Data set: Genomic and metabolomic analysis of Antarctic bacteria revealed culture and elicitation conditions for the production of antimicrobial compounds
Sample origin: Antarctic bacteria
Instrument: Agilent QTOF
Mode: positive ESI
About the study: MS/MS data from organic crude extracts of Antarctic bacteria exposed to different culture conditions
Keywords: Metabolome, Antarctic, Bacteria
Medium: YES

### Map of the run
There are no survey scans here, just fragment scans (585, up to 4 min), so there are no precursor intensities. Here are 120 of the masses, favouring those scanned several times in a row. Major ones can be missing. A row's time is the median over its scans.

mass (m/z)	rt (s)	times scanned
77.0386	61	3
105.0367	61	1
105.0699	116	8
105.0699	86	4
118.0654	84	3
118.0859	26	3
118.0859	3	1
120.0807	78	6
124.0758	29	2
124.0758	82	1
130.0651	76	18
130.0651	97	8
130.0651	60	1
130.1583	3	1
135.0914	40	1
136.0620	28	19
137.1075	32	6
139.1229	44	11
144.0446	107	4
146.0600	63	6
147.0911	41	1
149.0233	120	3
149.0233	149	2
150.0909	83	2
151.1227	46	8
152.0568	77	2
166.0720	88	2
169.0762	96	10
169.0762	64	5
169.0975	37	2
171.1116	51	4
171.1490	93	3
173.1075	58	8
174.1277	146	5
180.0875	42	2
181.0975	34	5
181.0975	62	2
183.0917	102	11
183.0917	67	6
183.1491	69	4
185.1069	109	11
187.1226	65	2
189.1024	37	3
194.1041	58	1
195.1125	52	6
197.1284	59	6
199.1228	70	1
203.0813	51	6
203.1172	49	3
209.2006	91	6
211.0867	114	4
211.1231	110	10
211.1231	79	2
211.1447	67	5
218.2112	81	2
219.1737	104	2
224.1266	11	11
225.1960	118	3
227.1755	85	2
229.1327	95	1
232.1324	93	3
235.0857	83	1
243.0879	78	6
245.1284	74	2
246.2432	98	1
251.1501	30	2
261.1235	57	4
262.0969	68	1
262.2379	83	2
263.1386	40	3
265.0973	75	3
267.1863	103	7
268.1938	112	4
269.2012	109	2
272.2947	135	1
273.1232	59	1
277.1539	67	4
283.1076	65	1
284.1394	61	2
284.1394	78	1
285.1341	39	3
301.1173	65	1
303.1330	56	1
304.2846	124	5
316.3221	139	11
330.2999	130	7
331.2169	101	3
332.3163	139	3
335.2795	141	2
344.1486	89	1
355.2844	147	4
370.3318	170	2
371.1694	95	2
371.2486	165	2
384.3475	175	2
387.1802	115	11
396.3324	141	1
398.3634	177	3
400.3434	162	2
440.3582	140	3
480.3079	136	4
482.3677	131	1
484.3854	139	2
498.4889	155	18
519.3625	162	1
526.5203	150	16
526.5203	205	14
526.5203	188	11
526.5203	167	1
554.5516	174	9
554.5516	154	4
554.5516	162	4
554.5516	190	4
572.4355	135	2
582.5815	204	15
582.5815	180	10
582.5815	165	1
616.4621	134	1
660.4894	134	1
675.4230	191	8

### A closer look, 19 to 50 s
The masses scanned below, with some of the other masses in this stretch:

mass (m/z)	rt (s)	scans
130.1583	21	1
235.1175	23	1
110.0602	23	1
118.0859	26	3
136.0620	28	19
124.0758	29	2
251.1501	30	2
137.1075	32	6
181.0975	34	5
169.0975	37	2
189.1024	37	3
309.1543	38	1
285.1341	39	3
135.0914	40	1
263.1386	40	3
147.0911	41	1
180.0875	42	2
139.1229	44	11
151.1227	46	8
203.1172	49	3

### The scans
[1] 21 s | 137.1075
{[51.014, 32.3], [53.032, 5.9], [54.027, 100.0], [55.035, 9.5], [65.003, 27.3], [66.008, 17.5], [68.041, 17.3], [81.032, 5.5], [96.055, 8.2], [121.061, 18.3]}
Ion formula probably C8H13N2+. A better scan would help confirm this. Much of the strong signal is not assigned to this ion.

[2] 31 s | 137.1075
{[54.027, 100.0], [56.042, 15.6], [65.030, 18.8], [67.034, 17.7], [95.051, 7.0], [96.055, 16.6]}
Ion formula C8H13N2+; adduct and structure open. A better scan would help confirm this. Much of the strong signal is not assigned to this ion.

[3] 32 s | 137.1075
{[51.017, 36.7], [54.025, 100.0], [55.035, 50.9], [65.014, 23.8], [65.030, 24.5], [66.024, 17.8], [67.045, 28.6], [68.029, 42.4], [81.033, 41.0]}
Ion formula probably C8H13N2+. A better scan would help confirm this. Much of the strong signal is not assigned to this ion.

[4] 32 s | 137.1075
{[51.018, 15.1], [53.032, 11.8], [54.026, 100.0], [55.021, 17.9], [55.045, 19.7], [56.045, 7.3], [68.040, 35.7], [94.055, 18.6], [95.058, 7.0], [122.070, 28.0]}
Ion formula C8H13N2+; adduct and structure open. A better scan would help confirm this. Much of the strong signal is not assigned to this ion.

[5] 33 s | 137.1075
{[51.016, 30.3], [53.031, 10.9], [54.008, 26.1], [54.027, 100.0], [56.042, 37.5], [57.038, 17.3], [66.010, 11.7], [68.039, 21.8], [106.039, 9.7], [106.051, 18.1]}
Ion formula probably C8H13N2+. A better scan would help confirm this. Much of the strong signal is not assigned to this ion.

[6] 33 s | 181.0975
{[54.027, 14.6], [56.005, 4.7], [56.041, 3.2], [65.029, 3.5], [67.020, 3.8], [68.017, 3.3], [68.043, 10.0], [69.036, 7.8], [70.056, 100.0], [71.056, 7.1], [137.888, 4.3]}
Ion formula probably C9H13N2O2+. A better scan would help confirm this. Much of the strong signal is not assigned to this ion.

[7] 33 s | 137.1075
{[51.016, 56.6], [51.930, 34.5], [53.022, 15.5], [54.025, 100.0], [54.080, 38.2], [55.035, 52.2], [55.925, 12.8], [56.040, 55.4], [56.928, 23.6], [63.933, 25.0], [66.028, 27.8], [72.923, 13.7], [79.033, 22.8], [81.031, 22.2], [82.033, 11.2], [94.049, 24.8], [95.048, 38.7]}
Ion formula probably C8H13N2+. A better scan would help confirm this. Much of the strong signal is not assigned to this ion.

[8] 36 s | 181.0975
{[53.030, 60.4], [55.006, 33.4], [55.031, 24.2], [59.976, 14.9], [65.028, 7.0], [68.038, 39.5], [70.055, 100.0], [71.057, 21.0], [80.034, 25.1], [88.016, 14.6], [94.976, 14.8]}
Ion formula probably C9H13N2O2+. A better scan would help confirm this. Much of the strong signal is not assigned to this ion.

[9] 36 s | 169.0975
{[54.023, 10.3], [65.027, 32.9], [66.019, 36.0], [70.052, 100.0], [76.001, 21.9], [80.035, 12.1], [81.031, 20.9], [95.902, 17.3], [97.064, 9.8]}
Likely formula C8H12N2O2 ([M+H]+, ion C8H13N2O2+). A better scan would help confirm this. (p = 0.71).
Peak formulas, by exact mass:
97.064 C6H9O+

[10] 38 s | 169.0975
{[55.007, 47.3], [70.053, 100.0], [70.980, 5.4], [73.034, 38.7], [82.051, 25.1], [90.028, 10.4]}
Likely formula C8H12N2O2 ([M+H]+, ion C8H13N2O2+). A better scan would help confirm this. (p = 0.72)

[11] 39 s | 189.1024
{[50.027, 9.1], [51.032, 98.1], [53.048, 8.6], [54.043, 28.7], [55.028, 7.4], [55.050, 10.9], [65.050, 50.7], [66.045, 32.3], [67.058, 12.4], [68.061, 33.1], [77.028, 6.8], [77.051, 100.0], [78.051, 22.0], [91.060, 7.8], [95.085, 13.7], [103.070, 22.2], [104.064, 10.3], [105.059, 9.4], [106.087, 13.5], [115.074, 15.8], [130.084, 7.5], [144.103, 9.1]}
By mass alone: 95.085 C7H11+, 55.028 C2H3N2+.

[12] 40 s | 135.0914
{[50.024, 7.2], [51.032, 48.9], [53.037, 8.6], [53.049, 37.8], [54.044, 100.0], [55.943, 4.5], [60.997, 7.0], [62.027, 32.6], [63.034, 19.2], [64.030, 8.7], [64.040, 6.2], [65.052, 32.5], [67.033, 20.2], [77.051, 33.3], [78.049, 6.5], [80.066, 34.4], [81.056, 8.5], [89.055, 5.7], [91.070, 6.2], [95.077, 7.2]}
Ion formula probably C8H11N2+. A better scan would help confirm this. Much of the strong signal is not assigned to this ion.

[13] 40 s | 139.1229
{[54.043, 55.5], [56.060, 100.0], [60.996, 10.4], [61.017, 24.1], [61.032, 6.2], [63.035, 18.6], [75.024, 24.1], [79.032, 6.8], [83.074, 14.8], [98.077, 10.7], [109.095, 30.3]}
Ion formula C8H15N2+; adduct and structure open. A better scan would help confirm this. Much of the strong signal is not assigned to this ion.

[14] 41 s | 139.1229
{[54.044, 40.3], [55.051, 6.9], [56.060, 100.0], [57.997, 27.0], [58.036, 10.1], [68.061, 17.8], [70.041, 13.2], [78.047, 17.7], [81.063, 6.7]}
Ion formula C8H15N2+; adduct and structure open. A better scan would help confirm this. Much of the strong signal is not assigned to this ion.

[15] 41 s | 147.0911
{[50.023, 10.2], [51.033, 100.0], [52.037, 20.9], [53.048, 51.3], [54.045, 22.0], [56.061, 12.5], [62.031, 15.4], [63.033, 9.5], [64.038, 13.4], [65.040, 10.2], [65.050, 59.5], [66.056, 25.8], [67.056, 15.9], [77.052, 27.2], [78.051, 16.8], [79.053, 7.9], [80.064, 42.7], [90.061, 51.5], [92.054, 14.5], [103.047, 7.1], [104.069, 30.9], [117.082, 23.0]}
Ion formula C9H11N2+; adduct and structure open. A better scan would help confirm this. Much of the strong signal is not assigned to this ion.

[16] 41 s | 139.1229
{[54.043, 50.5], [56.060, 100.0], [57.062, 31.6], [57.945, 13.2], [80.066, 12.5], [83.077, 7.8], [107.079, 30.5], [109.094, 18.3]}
Ion formula C8H15N2+; adduct and structure open. A better scan would help confirm this. Much of the strong signal is not assigned to this ion.

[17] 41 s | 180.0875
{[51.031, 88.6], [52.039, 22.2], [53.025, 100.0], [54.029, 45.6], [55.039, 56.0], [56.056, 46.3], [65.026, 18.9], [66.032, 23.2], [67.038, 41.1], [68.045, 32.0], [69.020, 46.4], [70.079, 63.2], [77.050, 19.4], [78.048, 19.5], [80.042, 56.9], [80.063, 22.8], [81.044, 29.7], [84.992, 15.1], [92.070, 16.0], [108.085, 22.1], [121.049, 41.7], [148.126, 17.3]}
Ion formula probably C7H10N5O+. A better scan would help confirm this. Much of the strong signal is not assigned to this ion.

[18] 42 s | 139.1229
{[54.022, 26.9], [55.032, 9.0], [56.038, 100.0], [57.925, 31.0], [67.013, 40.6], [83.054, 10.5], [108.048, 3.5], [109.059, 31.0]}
Ion formula probably C8H15N2+. (p = 0.66)

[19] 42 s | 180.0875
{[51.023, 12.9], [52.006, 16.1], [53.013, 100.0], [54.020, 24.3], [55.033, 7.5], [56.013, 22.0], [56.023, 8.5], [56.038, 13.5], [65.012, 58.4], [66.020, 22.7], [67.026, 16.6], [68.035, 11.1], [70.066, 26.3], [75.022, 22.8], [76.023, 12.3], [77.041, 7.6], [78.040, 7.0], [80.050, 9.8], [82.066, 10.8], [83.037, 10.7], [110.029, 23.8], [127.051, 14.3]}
Likely formula C7H9N5O ([M+H]+, ion C7H10N5O+). A better scan would help confirm this. (p = 0.88).
Peak formulas, by exact mass:
82.066 C5H8N+
80.050 C5H6N+
70.066 C4H8N+
65.012 C3HN2+
56.013 C2H2NO+
53.013 C2HN2+
51.023 C4H3+
Chance of each structure:
7-Ethyl-guanine, CC[n+]1c[nH]c2nc(N)[nH]c(=O)c21 as [M+H]+ 11%
CN(C)c1nc2nc[nH]c2c(=O)[nH]1 as [M+H]+ 9%
N2-Ethyl-guanine, CCNc1nc2nc[nH]c2c(=O)[nH]1 as [M+H]+ 3%
2-amino-9-ethyl-1,7-dihydropurin-9-ium-6-one, CC[n+]1c[nH]c2c(=O)[nH]c(N)nc21 as [M+H]+ 3%
other 74%

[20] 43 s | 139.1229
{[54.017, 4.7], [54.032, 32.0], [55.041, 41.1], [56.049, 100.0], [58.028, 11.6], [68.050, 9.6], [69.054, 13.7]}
Likely formula C8H14N2 ([M+H]+, ion C8H15N2+). (p = 1.00).
Peak formulas, by exact mass:
68.050 C4H6N+
56.049 C3H6N+
54.032 C3H4N+

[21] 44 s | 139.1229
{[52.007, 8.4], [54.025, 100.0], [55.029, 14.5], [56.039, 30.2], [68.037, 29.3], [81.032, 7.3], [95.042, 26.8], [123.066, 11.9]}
Ion formula probably C8H15N2+. A better scan would help confirm this. Much of the strong signal is not assigned to this ion.

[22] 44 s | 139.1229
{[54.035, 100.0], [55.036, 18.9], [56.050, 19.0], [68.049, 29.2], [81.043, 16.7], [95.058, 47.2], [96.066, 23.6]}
Likely formula C8H14N2 ([M+H]+, ion C8H15N2+). (p = 0.90).
Peak formulas, by exact mass:
81.043 C4H5N2+
68.049 C4H6N+
56.050 C3H6N+
54.035 C3H4N+
Chance of each structure:
C4mim, CCCCn1cc[n+](C)c1 as [M]+ 11%
5-butyl-1-methylimidazole, CCCCc1cncn1C as [M+H]+ 6%
2-butyl-5-methyl-1H-imidazole, CCCCc1ncc(C)[nH]1 as [M+H]+ 3%
other 80%

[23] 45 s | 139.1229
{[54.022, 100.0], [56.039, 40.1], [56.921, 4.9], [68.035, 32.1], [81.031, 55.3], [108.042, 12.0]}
Likely formula C8H14N2 ([M+H]+, ion C8H15N2+). A better scan would help confirm this. (p = 0.72)

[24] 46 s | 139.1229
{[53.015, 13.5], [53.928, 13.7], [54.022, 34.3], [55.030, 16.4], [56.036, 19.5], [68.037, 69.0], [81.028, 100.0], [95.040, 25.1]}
Ion formula probably C8H15N2+. A better scan would help confirm this. Much of the strong signal is not assigned to this ion.

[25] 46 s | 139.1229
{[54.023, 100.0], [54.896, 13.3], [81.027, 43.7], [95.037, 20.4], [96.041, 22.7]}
Ion formula probably C8H15N2+. Much of the strong signal is not assigned to this ion.

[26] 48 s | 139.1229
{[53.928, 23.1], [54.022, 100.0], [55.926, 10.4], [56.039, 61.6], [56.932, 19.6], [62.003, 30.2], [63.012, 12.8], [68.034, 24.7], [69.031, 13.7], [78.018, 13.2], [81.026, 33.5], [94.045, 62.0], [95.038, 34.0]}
Ion formula probably C8H15N2+. A better scan would help confirm this. Much of the strong signal is not assigned to this ion.

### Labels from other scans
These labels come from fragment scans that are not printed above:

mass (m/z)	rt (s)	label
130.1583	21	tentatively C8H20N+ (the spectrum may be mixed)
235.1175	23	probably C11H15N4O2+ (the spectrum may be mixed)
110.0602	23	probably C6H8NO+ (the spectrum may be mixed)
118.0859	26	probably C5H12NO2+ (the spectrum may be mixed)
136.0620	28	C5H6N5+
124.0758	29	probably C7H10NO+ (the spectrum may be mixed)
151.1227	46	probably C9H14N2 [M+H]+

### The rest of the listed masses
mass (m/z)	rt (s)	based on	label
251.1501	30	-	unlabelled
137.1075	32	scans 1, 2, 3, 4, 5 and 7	tentatively C8H13N2+ (the spectrum may be mixed)
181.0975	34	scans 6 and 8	tentatively C9H13N2O2+ (the spectrum may be mixed)
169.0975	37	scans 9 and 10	probably C8H12N2O2 [M+H]+
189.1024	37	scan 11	unlabelled
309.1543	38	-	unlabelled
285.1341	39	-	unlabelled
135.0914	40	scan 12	tentatively C8H11N2+ (the spectrum may be mixed)
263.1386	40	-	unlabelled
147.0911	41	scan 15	probably C9H11N2+ (the spectrum may be mixed)
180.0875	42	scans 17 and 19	probably C7H9N5O [M+H]+
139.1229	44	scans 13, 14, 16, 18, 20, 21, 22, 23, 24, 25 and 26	probably C8H14N2 [M+H]+
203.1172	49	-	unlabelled